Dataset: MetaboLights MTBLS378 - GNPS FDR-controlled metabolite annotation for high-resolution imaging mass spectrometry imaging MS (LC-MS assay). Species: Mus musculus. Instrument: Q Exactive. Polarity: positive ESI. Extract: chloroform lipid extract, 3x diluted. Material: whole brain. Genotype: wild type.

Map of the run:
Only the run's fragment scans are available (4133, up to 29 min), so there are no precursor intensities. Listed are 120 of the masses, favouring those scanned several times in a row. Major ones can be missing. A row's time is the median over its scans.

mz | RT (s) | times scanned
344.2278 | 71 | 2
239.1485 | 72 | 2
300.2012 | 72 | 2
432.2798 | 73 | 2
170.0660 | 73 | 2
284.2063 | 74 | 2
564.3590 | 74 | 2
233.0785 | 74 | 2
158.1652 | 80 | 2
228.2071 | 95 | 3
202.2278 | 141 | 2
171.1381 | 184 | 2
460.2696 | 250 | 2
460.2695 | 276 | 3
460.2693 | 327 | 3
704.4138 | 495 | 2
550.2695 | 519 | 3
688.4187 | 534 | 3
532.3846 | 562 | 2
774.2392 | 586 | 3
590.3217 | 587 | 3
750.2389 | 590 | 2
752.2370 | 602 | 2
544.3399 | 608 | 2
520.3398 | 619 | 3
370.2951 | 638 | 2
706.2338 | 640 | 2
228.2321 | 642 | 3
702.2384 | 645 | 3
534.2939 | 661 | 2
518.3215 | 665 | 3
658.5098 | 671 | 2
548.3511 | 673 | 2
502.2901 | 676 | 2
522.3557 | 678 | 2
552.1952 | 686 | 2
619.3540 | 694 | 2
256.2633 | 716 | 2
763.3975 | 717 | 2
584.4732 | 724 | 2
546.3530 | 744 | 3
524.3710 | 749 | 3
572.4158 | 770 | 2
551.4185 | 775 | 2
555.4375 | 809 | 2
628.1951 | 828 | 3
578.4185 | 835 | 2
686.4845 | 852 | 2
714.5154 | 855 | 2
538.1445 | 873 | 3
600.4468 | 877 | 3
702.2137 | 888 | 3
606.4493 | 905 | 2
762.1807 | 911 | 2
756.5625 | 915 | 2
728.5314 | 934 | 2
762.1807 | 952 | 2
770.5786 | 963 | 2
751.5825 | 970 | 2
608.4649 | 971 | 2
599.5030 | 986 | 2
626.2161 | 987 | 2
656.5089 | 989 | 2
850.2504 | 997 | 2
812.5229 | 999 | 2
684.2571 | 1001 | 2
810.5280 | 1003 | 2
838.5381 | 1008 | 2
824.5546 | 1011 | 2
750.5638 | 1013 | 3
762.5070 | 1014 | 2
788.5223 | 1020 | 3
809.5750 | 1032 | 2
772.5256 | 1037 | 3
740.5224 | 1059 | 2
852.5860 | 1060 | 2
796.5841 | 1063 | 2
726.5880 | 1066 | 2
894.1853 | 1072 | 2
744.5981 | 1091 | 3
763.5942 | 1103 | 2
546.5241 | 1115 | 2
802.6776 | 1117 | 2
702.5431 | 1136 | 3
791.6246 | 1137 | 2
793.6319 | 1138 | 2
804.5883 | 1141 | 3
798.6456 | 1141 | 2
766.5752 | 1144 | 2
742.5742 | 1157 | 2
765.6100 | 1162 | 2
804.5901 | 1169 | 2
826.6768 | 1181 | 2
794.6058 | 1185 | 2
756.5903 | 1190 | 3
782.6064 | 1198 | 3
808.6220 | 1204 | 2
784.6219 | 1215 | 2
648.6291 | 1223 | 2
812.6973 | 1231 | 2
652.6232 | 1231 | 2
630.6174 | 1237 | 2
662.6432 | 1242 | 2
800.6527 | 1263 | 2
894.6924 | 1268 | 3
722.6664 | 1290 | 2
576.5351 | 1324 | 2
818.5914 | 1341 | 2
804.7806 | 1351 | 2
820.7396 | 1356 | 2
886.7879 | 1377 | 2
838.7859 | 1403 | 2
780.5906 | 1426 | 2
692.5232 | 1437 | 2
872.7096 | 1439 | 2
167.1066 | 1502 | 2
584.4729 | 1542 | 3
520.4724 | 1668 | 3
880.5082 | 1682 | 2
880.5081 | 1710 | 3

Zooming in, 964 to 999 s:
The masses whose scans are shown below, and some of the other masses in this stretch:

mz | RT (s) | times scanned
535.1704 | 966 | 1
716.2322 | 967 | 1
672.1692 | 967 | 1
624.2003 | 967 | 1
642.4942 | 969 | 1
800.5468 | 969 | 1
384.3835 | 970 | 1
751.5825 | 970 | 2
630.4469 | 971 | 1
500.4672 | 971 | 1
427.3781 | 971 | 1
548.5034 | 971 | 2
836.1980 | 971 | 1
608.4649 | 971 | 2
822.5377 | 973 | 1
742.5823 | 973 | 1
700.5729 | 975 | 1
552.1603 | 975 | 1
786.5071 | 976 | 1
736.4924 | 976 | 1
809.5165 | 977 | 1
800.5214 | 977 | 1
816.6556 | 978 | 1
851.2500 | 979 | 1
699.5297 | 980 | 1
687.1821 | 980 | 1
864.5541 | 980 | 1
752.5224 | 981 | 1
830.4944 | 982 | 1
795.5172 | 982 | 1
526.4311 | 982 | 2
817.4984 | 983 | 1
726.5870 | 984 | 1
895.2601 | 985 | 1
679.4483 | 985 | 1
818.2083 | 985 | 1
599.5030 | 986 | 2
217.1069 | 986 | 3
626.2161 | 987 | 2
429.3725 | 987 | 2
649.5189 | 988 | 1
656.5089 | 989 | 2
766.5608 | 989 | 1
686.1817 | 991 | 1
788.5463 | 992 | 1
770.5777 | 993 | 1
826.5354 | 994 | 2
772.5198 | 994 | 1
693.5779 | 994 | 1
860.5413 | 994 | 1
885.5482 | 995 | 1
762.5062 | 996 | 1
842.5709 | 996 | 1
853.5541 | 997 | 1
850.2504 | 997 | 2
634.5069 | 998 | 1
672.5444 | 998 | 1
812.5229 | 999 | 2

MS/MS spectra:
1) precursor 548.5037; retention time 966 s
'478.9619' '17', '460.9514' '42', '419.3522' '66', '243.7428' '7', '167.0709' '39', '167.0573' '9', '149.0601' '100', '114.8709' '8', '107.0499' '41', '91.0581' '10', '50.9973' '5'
[M+NH4]+ of C35H62O3; probably Irganox 1076, CCCCCCCCCCCCCCCCCCOC(=O)CCc1cc(C(C)(C)C)c(O)c(C(C)(C)C)c1 or a near isomer. Likely class: Fatty Acyls.
Possible structures for C35H62O3 [M+NH4]+ (probability):
  Irganox 1076, CCCCCCCCCCCCCCCCCCOC(=O)CCc1cc(C(C)(C)C)c(O)c(C(C)(C)C)c1: 27%
  octadecyl 3-(2,3-ditert-butyl-4-hydroxyphenyl)propanoate, CCCCCCCCCCCCCCCCCCOC(=O)CCc1ccc(O)c(C(C)(C)C)c1C(C)(C)C: 6%
  octadecyl 3-(2,6-ditert-butyl-4-hydroxyphenyl)propanoate, CCCCCCCCCCCCCCCCCCOC(=O)CCc1c(C(C)(C)C)cc(O)cc1C(C)(C)C: 3%
  something else: 64%
Peaks:
  107.0499 = C7H7O+
  149.0601 = C9H9O2+
  167.0709 = C9H11O3+
  419.3522 = C27H47O3+

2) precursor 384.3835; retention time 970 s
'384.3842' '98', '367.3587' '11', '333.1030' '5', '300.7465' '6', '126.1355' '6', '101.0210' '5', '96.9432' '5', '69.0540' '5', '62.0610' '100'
Fragments are those of a N-acylethanolamine. Mass fits NAE 22:0, C24H49NO2, as [M+H]+. The spectrum gives chain length, not branching or attachment site.
Peaks:
  62.0610 = C2H8NO+
  367.3587 = C24H47O2+
  384.3842 = C24H50NO2+ (precursor)

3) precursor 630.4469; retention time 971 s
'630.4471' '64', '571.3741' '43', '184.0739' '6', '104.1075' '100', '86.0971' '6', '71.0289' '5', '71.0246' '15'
A weak lead: LPC 24:0, C32H66NO7P, [M+Na]+.
Peaks:
  86.0971 = C5H12N+
  104.1075 = C5H14NO+
  571.3741 = C29H57NaO7P+
  630.4471 = C32H66NNaO7P+ (precursor)

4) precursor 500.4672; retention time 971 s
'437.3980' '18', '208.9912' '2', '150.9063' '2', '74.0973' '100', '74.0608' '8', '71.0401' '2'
Best ion formula, uncertain: C30H62NO4+.
Peaks:
  437.3980 = C28H53O3+

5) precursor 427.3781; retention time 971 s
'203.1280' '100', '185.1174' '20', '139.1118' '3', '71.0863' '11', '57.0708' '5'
C26H51O4+; most likely C26H50O4 as [M+H]+. No structure assigned.
Peaks:
  57.0708 = C4H9+
  71.0863 = C5H11+
  185.1174 = C10H17O3+
  203.1280 = C10H19O4+

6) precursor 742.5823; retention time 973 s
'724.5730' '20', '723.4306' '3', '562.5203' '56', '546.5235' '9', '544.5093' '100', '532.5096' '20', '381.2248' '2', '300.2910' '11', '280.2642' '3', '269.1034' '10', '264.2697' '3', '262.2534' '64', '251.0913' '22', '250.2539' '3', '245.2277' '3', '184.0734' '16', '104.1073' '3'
C42H80NO9+; most likely C42H79NO9 as [M+H]+. No structure assigned. Likely class: Sphingolipids.
Peaks:
  251.0913 = C13H15O5+
  262.2534 = C18H32N+
  269.1034 = C13H17O6+
  300.2910 = C18H38NO2+
  532.5096 = C35H66NO2+
  544.5093 = C36H66NO2+
  546.5235 = C36H68NO2+
  562.5203 = C36H68NO3+
  724.5730 = C42H78NO8+

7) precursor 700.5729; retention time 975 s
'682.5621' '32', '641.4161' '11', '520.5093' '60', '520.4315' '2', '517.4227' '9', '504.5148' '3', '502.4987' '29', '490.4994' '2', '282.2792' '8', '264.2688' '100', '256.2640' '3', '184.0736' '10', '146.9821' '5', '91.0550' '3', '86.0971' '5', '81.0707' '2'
HexCer 18:1;O2/16:0, C40H77NO8, [M+H]+; hexosylceramide by its class-specific fragments. Double-bond positions are not determined.
Peaks:
  264.2688 = C18H34N+
  282.2792 = C18H36NO+
  502.4987 = C34H64NO+
  520.5093 = C34H66NO2+
  682.5621 = C40H76NO7+

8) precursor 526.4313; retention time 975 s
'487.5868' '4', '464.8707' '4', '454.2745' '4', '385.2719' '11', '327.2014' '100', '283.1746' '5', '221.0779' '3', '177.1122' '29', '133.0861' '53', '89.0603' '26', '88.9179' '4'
C27H60NO8+; most likely C27H56O8 as [M+NH4]+. No structure assigned. Likely class: Organooxygen compounds.
Possible structures for C27H56O8 [M+NH4]+ (probability):
  CCCCCCCCCCCCCOCCOCCOCCOCCOCCOCCOCCO: 19%
  CCCCCCCCCCCC(C)OCCOCCOCCOCCOCCOCCOCCO (in silico): 10%
  something else: 71%
Peaks:
  283.1746 = C12H27O7+
  327.2014 = C14H31O8+

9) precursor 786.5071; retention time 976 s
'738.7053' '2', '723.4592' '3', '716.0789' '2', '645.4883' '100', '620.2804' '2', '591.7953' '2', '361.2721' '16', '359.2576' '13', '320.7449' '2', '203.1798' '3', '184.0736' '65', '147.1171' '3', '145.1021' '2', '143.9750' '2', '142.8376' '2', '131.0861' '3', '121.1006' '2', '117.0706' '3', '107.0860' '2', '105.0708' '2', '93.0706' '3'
Composition C45H73NO8P+; not identified further. Likely class: Glycerophospholipids.
Peaks:
  359.2576 = C23H35O3+
  645.4883 = C43H65O4+

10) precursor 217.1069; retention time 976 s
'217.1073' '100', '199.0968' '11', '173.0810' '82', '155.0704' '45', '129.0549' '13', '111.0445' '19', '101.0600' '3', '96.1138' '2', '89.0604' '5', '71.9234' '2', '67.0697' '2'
Tentatively Lactone G (AA-DEG), O=C1CCCCC(=O)OCCOCCO1 (C10H16O5, [M+H]+). This scan alone may not settle the call.
Possible structures for C10H16O5 [M+H]+ (probability):
  Lactone G (AA-DEG), O=C1CCCCC(=O)OCCOCCO1: 58%
  something else: 42%
Peaks:
  89.0604 = C4H9O2+
  111.0445 = C6H7O2+
  129.0549 = C6H9O3+
  155.0704 = C8H11O3+
  173.0810 = C8H13O4+
  199.0968 = C10H15O4+
  217.1073 = C10H17O5+ (precursor)

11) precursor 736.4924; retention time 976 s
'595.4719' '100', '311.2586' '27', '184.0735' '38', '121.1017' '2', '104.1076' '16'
Composition C41H71NO8P+; not identified further. Likely class: Glycerophospholipids.
Peaks:
  104.1076 = C5H14NO+
  311.2586 = C19H35O3+
  595.4719 = C39H63O4+

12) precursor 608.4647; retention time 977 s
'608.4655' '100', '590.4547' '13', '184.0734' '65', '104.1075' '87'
Comes out with scan 3, and the two masses fit one molecule, C32H66NO7P, as [M+Na]+ there and [M+H]+ here. [M+H]+ of LPC 24:0, C32H66NO7P.
Peaks:
  104.1075 = C5H14NO+
  590.4547 = C32H65NO6P+
  608.4655 = C32H67NO7P+ (precursor)

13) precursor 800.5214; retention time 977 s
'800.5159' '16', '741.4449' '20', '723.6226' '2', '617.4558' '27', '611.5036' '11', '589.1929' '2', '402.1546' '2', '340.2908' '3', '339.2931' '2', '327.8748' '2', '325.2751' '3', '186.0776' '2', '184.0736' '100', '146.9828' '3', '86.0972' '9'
Composition C44H76NNaO8P+; not identified further.
Peaks:
  86.0972 = C5H12N+
  741.4449 = C41H67NaO8P+
  800.5159 = C44H76NNaO8P+ (precursor)

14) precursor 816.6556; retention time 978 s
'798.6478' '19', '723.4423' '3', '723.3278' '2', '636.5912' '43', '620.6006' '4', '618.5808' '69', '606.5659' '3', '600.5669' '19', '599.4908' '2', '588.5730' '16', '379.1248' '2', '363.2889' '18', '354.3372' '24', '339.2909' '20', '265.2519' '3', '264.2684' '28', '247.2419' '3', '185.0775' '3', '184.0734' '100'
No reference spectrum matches. No confident formula. Losses from the precursor: H2O to 798.6478, C6H12O6 to 636.5912.

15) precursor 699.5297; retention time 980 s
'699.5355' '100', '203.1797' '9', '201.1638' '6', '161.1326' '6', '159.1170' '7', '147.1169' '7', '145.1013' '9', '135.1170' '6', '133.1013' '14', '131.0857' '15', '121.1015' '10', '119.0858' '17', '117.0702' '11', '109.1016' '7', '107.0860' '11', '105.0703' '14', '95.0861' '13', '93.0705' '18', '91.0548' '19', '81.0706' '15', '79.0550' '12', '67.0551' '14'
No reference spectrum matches. Formula candidates: C42H71N2O6+ 0.14. Low-mass fragments fit 161.1326 C12H17+, 159.1170 C12H15+, 147.1169 C11H15+, 145.1013 C11H13+, 135.1170 C10H15+, 133.1013 C10H13+, 131.0857 C10H11+, 121.1015 C9H13+, 119.0858 C9H11+, 117.0702 C9H9+, 109.1016 C8H13+, 107.0860 C8H11+, 105.0703 C8H9+, 95.0861 C7H11+, 93.0705 C7H9+, 91.0548 C7H7+, 81.0706 C6H9+, 79.0550 C6H7+. Commonly read as 91.0548 (benzyl or tropylium), though other structures fit.

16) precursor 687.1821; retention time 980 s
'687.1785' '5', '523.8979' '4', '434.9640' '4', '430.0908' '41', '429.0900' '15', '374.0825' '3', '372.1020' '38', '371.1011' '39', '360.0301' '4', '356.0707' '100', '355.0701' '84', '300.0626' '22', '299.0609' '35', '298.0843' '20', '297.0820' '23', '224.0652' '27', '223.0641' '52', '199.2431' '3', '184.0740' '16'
Likely siloxane background ion.

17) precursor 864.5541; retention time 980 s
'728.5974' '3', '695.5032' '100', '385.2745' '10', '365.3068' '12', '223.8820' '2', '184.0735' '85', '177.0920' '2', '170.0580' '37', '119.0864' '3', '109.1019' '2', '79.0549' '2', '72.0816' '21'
Level 4: C51H79NO8P+.
Peaks:
  72.0816 = C4H10N+
  170.0580 = C4H13NO4P+
  365.3068 = C23H41O3+
  385.2745 = C25H37O3+

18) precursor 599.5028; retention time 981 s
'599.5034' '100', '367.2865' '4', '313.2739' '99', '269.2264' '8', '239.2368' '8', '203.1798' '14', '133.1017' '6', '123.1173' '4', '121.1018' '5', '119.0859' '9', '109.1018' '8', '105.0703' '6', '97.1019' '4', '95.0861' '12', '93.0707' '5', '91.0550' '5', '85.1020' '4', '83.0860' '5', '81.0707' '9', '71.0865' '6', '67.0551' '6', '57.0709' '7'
Best ion formula, uncertain: C39H67O4+. Likely class: Glycerolipids.
Peaks:
  67.0551 = C5H7+
  71.0865 = C5H11+
  81.0707 = C6H9+
  83.0860 = C6H11+
  85.1020 = C6H13+
  91.0550 = C7H7+
  93.0707 = C7H9+
  95.0861 = C7H11+
  97.1019 = C7H13+
  105.0703 = C8H9+
  109.1018 = C8H13+
  119.0859 = C9H11+
  121.1018 = C9H13+
  123.1173 = C9H15+
  133.1017 = C10H13+
  203.1798 = C15H23+
  239.2368 = C16H31O+
  269.2264 = C20H29+
  313.2739 = C19H37O3+
  599.5034 = C39H67O4+ (precursor)

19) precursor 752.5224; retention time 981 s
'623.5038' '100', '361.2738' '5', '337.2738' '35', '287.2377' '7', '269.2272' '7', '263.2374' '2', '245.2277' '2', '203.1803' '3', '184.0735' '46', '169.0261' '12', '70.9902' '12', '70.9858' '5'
[M+H]+ of C42H74NO8P; a weak lead is PE-NMe(18:3(9Z,12Z,15Z)/18:2(9Z,12Z)), CCC=CCC=CCC=CCCCCCCCC(=O)OCC(COP(=O)(O)OCCNC)OC(=O)CCCCCCCC=CCC=CCCCCC or something close to it.
Peaks:
  169.0261 = C4H10O5P+
  269.2272 = C20H29+
  287.2377 = C20H31O+
  337.2738 = C21H37O3+
  361.2738 = C23H37O3+

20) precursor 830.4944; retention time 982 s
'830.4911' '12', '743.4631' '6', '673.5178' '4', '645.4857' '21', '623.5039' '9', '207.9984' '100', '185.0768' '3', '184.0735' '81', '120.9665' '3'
C44H74NNaO10P+; most likely C44H74NO10P as [M+Na]+. No structure assigned. Likely class: Glycerophospholipids.
Peaks:
  207.9984 = C3H8NNaO6P+
  830.4911 = C44H74NNaO10P+ (precursor)

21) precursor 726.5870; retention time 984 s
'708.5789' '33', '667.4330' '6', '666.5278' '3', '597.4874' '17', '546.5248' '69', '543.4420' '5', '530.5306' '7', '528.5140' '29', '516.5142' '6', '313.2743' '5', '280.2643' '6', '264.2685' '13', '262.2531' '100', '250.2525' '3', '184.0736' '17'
C42H80NO8+; most likely C42H79NO8 as [M+H]+. No structure assigned.
Peaks:
  262.2531 = C18H32N+
  264.2685 = C18H34N+
  280.2643 = C18H34NO+
  313.2743 = C19H37O3+
  516.5142 = C35H66NO+
  528.5140 = C36H66NO+
  530.5306 = C36H68NO+
  546.5248 = C36H68NO2+
  597.4874 = C39H65O4+
  708.5789 = C42H78NO7+

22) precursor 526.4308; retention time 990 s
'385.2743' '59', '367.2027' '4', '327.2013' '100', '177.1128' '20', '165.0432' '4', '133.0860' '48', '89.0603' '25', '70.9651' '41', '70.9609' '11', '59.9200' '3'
C27H60NO8+; most likely C27H56O8 as [M+NH4]+. No structure assigned. This scan alone may not settle the call.
Possible structures for C27H56O8 [M+NH4]+ (probability):
  CCCCCCCCCCCC(C)OCCOCCOCCOCCOCCOCCOCCO (in silico): 6%
  CCCCCCCCCCCCCOCCOCCOCCOCCOCCOCCOCCO: 5%
  something else: 89%
Peaks:
  327.2013 = C14H31O8+

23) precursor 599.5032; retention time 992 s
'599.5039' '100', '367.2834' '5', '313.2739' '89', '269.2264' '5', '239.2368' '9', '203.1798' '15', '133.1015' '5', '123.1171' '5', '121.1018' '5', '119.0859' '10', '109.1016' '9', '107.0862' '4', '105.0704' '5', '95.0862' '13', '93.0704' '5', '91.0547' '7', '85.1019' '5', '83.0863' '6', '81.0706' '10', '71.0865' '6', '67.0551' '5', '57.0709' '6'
Best ion formula, uncertain: C39H67O4+. Likely class: Glycerolipids.
Peaks:
  57.0709 = C4H9+
  67.0551 = C5H7+
  71.0865 = C5H11+
  81.0706 = C6H9+
  83.0863 = C6H11+
  85.1019 = C6H13+
  91.0547 = C7H7+
  93.0704 = C7H9+
  95.0862 = C7H11+
  105.0704 = C8H9+
  107.0862 = C8H11+
  109.1016 = C8H13+
  119.0859 = C9H11+
  121.1018 = C9H13+
  123.1171 = C9H15+
  133.1015 = C10H13+
  203.1798 = C15H23+
  239.2368 = C16H31O+
  269.2264 = C20H29+
  313.2739 = C19H37O3+
  367.2834 = C22H39O4+
  599.5039 = C39H67O4+ (precursor)

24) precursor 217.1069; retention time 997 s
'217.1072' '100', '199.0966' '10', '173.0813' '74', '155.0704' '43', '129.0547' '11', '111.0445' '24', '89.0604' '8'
Tentatively Lactone G (AA-DEG), O=C1CCCCC(=O)OCCOCCO1 (C10H16O5, [M+H]+). This scan alone may not settle the call.
Possible structures for C10H16O5 [M+H]+ (probability):
  Lactone G (AA-DEG), O=C1CCCCC(=O)OCCOCCO1: 58%
  something else: 42%
Peaks:
  89.0604 = C4H9O2+
  111.0445 = C6H7O2+
  129.0547 = C6H9O3+
  155.0704 = C8H11O3+
  173.0813 = C8H13O4+
  199.0966 = C10H15O4+
  217.1072 = C10H17O5+ (precursor)

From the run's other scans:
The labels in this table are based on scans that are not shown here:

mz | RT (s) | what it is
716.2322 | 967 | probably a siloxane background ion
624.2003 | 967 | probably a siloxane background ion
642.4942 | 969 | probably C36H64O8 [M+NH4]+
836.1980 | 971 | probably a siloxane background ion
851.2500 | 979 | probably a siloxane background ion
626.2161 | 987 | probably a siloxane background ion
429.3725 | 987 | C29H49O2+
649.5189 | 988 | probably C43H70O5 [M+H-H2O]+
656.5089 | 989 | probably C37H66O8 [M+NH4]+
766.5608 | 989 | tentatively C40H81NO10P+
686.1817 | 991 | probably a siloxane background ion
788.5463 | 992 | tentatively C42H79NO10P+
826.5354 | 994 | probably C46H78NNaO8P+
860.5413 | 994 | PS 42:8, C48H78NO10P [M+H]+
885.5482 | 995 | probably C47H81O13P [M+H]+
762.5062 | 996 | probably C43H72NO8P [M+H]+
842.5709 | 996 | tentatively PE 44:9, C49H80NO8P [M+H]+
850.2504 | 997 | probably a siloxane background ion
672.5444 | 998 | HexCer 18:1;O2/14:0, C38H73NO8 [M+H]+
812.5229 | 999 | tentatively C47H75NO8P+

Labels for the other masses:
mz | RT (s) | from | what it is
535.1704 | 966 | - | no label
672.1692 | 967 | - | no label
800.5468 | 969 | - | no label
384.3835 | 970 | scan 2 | NAE 22:0, C24H49NO2 [M+H]+
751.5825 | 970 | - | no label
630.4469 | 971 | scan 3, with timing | probably [M+Na]+ of the molecule that gives 608.4649 (LPC 24:0)
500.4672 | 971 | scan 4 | tentatively C30H62NO4+
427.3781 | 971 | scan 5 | probably C26H50O4 [M+H]+
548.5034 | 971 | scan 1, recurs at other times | likely Irganox 1076 or an isomer, C35H62O3 [M+NH4]+, usually a lab contaminant (perhaps background, or a peak's tail)
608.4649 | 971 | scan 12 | LPC 24:0, C32H66NO7P [M+H]+
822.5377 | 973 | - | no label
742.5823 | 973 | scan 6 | probably C42H79NO9 [M+H]+
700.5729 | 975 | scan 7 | HexCer 18:1;O2/16:0, C40H77NO8 [M+H]+
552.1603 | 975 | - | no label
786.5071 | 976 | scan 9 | C45H73NO8P+
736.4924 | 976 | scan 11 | C41H71NO8P+
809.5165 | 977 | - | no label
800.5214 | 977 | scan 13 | C44H76NNaO8P+
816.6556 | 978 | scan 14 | no label
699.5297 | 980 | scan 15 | no label
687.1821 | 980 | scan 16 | probably a siloxane background ion
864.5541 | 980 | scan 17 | C51H79NO8P+
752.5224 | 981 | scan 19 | tentatively PE-NMe(18:3(9Z,12Z,15Z)/18:2(9Z,12Z)) or an isomer, C42H74NO8P [M+H]+
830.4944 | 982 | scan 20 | probably C44H74NO10P [M+Na]+
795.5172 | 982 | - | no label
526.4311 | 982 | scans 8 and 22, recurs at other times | probably C27H56O8 [M+NH4]+ (perhaps background, or a peak's tail)
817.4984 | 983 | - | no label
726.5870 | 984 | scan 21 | probably C42H79NO8 [M+H]+
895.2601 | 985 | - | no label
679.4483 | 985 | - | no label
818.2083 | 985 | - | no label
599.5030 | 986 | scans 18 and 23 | tentatively C39H67O4+
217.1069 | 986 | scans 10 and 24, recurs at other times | tentatively Lactone G (AA-DEG), C10H16O5 [M+H]+, usually a lab contaminant (perhaps background, or a peak's tail)
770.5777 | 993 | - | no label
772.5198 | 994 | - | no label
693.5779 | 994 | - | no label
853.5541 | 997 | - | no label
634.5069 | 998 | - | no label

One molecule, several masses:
- At 971 s, 2 masses probably come from one molecule, LPC 24:0 (C32H66NO7P): 608.4649 [M+H]+ and 630.4469 [M+Na]+.